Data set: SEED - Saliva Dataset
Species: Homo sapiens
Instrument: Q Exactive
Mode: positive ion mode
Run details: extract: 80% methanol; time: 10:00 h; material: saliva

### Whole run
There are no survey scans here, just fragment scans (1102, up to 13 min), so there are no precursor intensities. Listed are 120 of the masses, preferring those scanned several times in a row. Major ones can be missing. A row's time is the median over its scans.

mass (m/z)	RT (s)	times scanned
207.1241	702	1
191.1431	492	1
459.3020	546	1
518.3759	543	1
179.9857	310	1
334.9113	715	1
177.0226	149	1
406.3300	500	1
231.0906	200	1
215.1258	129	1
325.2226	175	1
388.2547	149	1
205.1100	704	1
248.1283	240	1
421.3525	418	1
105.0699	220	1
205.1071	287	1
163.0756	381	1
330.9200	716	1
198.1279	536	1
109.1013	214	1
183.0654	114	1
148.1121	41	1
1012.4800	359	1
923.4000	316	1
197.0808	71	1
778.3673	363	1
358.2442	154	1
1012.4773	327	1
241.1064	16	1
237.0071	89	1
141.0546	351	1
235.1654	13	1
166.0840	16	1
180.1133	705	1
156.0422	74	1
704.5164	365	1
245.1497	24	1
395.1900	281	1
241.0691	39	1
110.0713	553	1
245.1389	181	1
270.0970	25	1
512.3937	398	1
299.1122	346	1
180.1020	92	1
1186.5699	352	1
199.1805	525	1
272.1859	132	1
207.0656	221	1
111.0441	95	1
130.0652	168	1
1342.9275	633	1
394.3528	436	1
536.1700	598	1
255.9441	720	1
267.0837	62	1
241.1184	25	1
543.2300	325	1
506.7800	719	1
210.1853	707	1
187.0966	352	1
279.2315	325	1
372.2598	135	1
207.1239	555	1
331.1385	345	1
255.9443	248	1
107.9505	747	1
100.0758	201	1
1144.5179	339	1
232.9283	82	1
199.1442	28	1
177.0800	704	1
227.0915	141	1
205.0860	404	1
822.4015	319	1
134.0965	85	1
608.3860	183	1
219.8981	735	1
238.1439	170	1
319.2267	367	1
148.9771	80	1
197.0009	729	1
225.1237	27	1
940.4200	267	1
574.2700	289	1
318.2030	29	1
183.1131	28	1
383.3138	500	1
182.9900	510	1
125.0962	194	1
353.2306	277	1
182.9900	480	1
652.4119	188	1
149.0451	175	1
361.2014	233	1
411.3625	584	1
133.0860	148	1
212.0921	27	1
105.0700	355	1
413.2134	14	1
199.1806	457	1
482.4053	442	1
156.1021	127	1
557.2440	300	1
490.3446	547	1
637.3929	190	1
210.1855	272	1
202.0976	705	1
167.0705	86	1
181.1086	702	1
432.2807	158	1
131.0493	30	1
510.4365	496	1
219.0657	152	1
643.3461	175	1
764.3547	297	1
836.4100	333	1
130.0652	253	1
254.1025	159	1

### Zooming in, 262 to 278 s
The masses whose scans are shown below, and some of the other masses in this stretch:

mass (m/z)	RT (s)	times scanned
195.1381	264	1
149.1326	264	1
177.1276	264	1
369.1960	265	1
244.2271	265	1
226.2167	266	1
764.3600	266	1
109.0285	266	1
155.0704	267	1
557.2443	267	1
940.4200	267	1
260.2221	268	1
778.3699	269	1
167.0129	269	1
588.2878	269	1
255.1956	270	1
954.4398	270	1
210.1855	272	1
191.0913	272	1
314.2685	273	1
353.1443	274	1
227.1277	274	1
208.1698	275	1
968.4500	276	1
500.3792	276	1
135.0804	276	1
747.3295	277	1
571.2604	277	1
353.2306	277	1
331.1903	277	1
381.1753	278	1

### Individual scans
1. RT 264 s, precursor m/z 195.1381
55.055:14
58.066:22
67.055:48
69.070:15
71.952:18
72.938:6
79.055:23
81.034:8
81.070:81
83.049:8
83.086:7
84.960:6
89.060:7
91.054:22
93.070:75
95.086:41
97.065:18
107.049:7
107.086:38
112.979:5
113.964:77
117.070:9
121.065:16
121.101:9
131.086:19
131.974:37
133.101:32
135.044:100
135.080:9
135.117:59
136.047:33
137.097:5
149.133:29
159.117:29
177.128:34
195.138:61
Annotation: Composition C12H19O2+; not identified further. Estimated probability 1.00.
Annotated peaks: m/z 55.055 C4H7+ | m/z 67.055 C5H7+ | m/z 69.070 C5H9+ | m/z 79.055 C6H7+ | m/z 81.034 C5H5O+ | m/z 81.070 C6H9+ | m/z 83.049 C5H7O+ | m/z 83.086 C6H11+ | m/z 91.054 C7H7+ | m/z 93.070 C7H9+ | m/z 95.086 C7H11+ | m/z 97.065 C6H9O+ loss of C6H10O | m/z 107.049 C7H7O+ loss of C5H12O | m/z 107.086 C8H11+ loss of C4H8O2 | m/z 117.070 C9H9+ | m/z 121.065 C8H9O+ loss of C4H10O | m/z 121.101 C9H13+ loss of C3H6O2 | m/z 131.086 C10H11+ | m/z 133.101 C10H13+ loss of C2H6O2 | m/z 135.080 C9H11O+ loss of C3H8O | m/z 135.117 C10H15+ loss of C2H4O2 | m/z 137.097 C9H13O+ loss of C3H6O | m/z 149.133 C11H17+ loss of CH2O2 | m/z 159.117 C12H15+ loss of 2 H2O | m/z 177.128 C12H17O+ loss of H2O | m/z 195.138 precursor

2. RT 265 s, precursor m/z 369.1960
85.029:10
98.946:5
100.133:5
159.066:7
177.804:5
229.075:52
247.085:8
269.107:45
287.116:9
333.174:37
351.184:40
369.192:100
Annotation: Mass differences fit 2 H2O to 333.174. Ranked ion formulas (unconfirmed): C16H35O5P2+ 0.57. If right, neutral C16H34O5P2, [M+H]+. If C16H35O5P2+: fragments: 351.184 C16H33O4P2+, 333.174 C16H31O3P2+, 269.107 C10H23O4P2+, 229.075 C7H19O4P2+, 85.029 C4H5O2+. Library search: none.

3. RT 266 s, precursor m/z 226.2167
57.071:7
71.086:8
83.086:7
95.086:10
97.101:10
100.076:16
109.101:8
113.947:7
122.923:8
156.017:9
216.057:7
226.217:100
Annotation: Ion C14H28NO+, likely [M+H]+ of C14H27NO; structure open. Estimated probability 0.83.
Structure candidates for C14H27NO [M+H]+, most likely first: 28% 1-nonylpiperidin-2-one, CCCCCCCCCN1CCCCC1=O | 7% Penicimumide, CCCCCCC(C)CC(C)C=CC(N)=O | 65% none of these
Annotated peaks: m/z 57.071 C4H9+ | m/z 71.086 C5H11+ | m/z 83.086 C6H11+ | m/z 95.086 C7H11+ | m/z 97.101 C7H13+ | m/z 100.076 C5H10NO+ | m/z 109.101 C8H13+ | m/z 226.217 precursor

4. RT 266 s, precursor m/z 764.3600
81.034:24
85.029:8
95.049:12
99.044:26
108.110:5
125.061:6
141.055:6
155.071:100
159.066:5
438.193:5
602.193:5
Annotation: Low-mass fragments fit 159.066 C7H11O4+, 155.071 C8H11O3+, 141.055 C7H9O3+, 99.044 C5H7O2+, 95.049 C6H7O+, 85.029 C4H5O2+, 81.034 C5H5O+. Formula: undetermined. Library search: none.

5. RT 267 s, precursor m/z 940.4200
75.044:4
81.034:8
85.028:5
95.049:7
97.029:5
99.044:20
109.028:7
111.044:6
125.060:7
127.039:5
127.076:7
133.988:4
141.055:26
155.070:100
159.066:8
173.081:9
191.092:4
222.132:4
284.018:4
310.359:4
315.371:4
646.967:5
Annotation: Low-mass fragments fit 159.066 C7H11O4+, 155.070 C8H11O3+, 141.055 C7H9O3+, 127.076 C7H11O2+, 125.060 C7H9O2+, 111.044 C6H7O2+, 109.028 C6H5O2+, 99.044 C5H7O2+, 95.049 C6H7O+, 81.034 C5H5O+. Formula: undetermined. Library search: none.

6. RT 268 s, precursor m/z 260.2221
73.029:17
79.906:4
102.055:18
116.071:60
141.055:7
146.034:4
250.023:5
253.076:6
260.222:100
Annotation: [M+H]+ of C14H29NO3; probably CCCCCCCCCCNC(C(=O)O)C(C)O or a near isomer. Estimated probability 0.71.
Structure candidates for C14H29NO3 [M+H]+, most likely first: 40% CCCCCCCCCCNC(C(=O)O)C(C)O | 4% CCCCCCCCC(C)NC(C(=O)O)C(C)O | 56% none of these
Annotated peaks: m/z 73.029 C3H5O2+ | m/z 102.055 C4H8NO2+ | m/z 116.071 C5H10NO2+ | m/z 260.222 precursor

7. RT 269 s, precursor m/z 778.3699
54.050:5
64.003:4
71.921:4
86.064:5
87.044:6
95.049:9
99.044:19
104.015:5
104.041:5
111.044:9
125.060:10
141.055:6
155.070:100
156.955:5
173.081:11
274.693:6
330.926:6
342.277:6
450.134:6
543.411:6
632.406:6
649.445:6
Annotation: Ion formula probably C32H60NO20+. Estimated probability 0.66.
Annotated peaks: m/z 87.044 C4H7O2+ | m/z 95.049 C6H7O+ | m/z 99.044 C5H7O2+ | m/z 111.044 C6H7O2+ | m/z 125.060 C7H9O2+ | m/z 141.055 C7H9O3+ | m/z 155.070 C8H11O3+ | m/z 173.081 C8H13O4+

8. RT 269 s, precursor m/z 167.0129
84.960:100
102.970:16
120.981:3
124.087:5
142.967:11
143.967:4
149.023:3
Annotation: Probably not a sample metabolite as such: calcium adduct ion, CaC5H7N2O2+. Estimated probability 0.86.

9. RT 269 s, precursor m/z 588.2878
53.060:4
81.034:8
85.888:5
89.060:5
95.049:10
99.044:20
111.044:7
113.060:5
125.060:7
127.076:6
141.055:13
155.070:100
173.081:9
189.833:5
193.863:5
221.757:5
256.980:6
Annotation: Ion formula probably C24H46NO15+. Estimated probability 0.67.
Annotated peaks: m/z 81.034 C5H5O+ | m/z 89.060 C4H9O2+ | m/z 95.049 C6H7O+ | m/z 99.044 C5H7O2+ | m/z 111.044 C6H7O2+ | m/z 113.060 C6H9O2+ | m/z 125.060 C7H9O2+ | m/z 127.076 C7H11O2+ | m/z 141.055 C7H9O3+ | m/z 155.070 C8H11O3+ | m/z 173.081 C8H13O4+

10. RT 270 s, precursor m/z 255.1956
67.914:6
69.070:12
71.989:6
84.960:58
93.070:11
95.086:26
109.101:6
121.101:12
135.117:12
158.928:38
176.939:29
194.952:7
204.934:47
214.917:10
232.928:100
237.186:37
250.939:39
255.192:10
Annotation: Composition C15H27O3+; not identified further. A better scan would help confirm this. Much of the strong signal is not assigned to this ion.

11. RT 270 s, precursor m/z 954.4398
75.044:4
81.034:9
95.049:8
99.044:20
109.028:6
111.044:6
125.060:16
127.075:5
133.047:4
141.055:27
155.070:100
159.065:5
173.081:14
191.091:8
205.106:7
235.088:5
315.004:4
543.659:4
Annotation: Low-mass fragments fit 155.070 C8H11O3+, 141.055 C7H9O3+, 125.060 C7H9O2+, 111.044 C6H7O2+, 109.028 C6H5O2+, 99.044 C5H7O2+, 95.049 C6H7O+, 81.034 C5H5O+. Formula: undetermined. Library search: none.

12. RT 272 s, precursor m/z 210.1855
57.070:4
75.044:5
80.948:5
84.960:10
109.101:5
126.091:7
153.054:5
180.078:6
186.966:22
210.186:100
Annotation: Ion formula probably C13H24NO+. A better scan would help confirm this.

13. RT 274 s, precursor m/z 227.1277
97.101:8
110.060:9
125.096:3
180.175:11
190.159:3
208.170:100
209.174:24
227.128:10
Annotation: Composition C12H19O4+; not identified further. A better scan would help confirm this. Much of the strong signal is not assigned to this ion.

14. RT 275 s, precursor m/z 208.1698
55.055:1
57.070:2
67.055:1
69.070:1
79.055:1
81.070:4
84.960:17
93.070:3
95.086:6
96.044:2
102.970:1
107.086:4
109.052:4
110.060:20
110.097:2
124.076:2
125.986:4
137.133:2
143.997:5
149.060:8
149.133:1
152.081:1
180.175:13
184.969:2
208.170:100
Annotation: Ion C13H22NO+, likely [M+H]+ of C13H21NO; structure open. Estimated probability 0.71.
Structure candidates for C13H21NO [M+H]+, most likely first: 50% 5-octyl-1H-pyrrole-2-carbaldehyde, CCCCCCCCc1ccc(C=O)[nH]1 | 8% 5-octyl-1H-pyrrole-3-carbaldehyde, CCCCCCCCc1cc(C=O)c[nH]1 | 42% none of these
Annotated peaks: m/z 55.055 C4H7+ | m/z 57.070 C4H9+ | m/z 69.070 C5H9+ | m/z 79.055 C6H7+ | m/z 81.070 C6H9+ | m/z 93.070 C7H9+ | m/z 95.086 C7H11+ | m/z 96.044 C5H6NO+ | m/z 107.086 C8H11+ | m/z 109.052 C6H7NO+• | m/z 110.060 C6H8NO+ loss of C7H14 | m/z 110.097 C7H12N+ loss of C6H10O | m/z 124.076 C7H10NO+ loss of C6H12 | m/z 137.133 C10H17+ loss of C3H5NO | m/z 149.133 C11H17+ loss of C2H5NO | m/z 180.175 C12H22N+ loss of CO | m/z 208.170 precursor

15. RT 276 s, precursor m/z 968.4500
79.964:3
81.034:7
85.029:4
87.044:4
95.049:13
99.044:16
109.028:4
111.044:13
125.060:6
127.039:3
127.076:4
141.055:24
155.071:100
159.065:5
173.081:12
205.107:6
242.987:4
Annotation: Low-mass fragments fit 173.081 C8H13O4+, 155.071 C8H11O3+, 141.055 C7H9O3+, 125.060 C7H9O2+, 111.044 C6H7O2+, 99.044 C5H7O2+, 95.049 C6H7O+, 81.034 C5H5O+. Formula: undetermined. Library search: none.

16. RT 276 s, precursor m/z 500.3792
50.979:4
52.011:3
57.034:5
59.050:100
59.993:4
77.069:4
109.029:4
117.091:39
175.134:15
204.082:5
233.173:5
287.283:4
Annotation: Likely PPG (8), CC(O)COC(C)COC(C)COC(C)COC(C)COC(C)COC(C)COC(C)CO (C24H50O9, [M+NH4]+). Estimated probability 0.71. Class: Organooxygen compounds.
Structure candidates for C24H50O9 [M+NH4]+, most likely first: 71% PPG (8), CC(O)COC(C)COC(C)COC(C)COC(C)COC(C)COC(C)COC(C)CO | 6% CC(O)COC(C)COC(C)COC(C)COCC(C)OCC(C)OCC(C)OCC(C)O | 23% none of these
Annotated peaks: m/z 57.034 C3H5O+ | m/z 59.050 C3H7O+ | m/z 109.029 C6H5O2+ | m/z 117.091 C6H13O2+ | m/z 175.134 C9H19O3+

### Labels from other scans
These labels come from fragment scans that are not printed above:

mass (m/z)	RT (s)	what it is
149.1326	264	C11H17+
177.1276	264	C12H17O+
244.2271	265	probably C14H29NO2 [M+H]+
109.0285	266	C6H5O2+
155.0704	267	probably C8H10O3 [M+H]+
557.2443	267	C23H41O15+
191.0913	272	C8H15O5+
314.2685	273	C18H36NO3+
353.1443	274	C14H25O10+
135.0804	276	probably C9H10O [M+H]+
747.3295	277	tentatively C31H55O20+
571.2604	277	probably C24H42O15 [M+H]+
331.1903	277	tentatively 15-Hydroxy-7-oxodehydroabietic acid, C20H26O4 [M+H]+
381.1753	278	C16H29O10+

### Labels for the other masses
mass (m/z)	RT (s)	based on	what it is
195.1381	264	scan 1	C12H19O2+
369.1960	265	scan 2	no label
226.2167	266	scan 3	probably C14H27NO [M+H]+
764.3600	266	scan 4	no label
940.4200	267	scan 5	no label
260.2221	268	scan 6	likely CCCCCCCCCCNC(C(=O)O)C(C)O or an isomer, C14H29NO3 [M+H]+
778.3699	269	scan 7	tentatively C32H60NO20+
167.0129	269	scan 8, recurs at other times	probably a calcium adduct ion (perhaps background, or a peak's tail)
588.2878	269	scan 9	tentatively C24H46NO15+
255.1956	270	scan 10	probably C15H27O3+ (the spectrum may be mixed)
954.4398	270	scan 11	no label
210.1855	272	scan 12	tentatively C13H24NO+
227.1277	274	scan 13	probably C12H19O4+ (the spectrum may be mixed)
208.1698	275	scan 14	probably C13H21NO [M+H]+
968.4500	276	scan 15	no label
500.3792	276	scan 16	likely PPG (8), C24H50O9 [M+NH4]+, usually a lab contaminant
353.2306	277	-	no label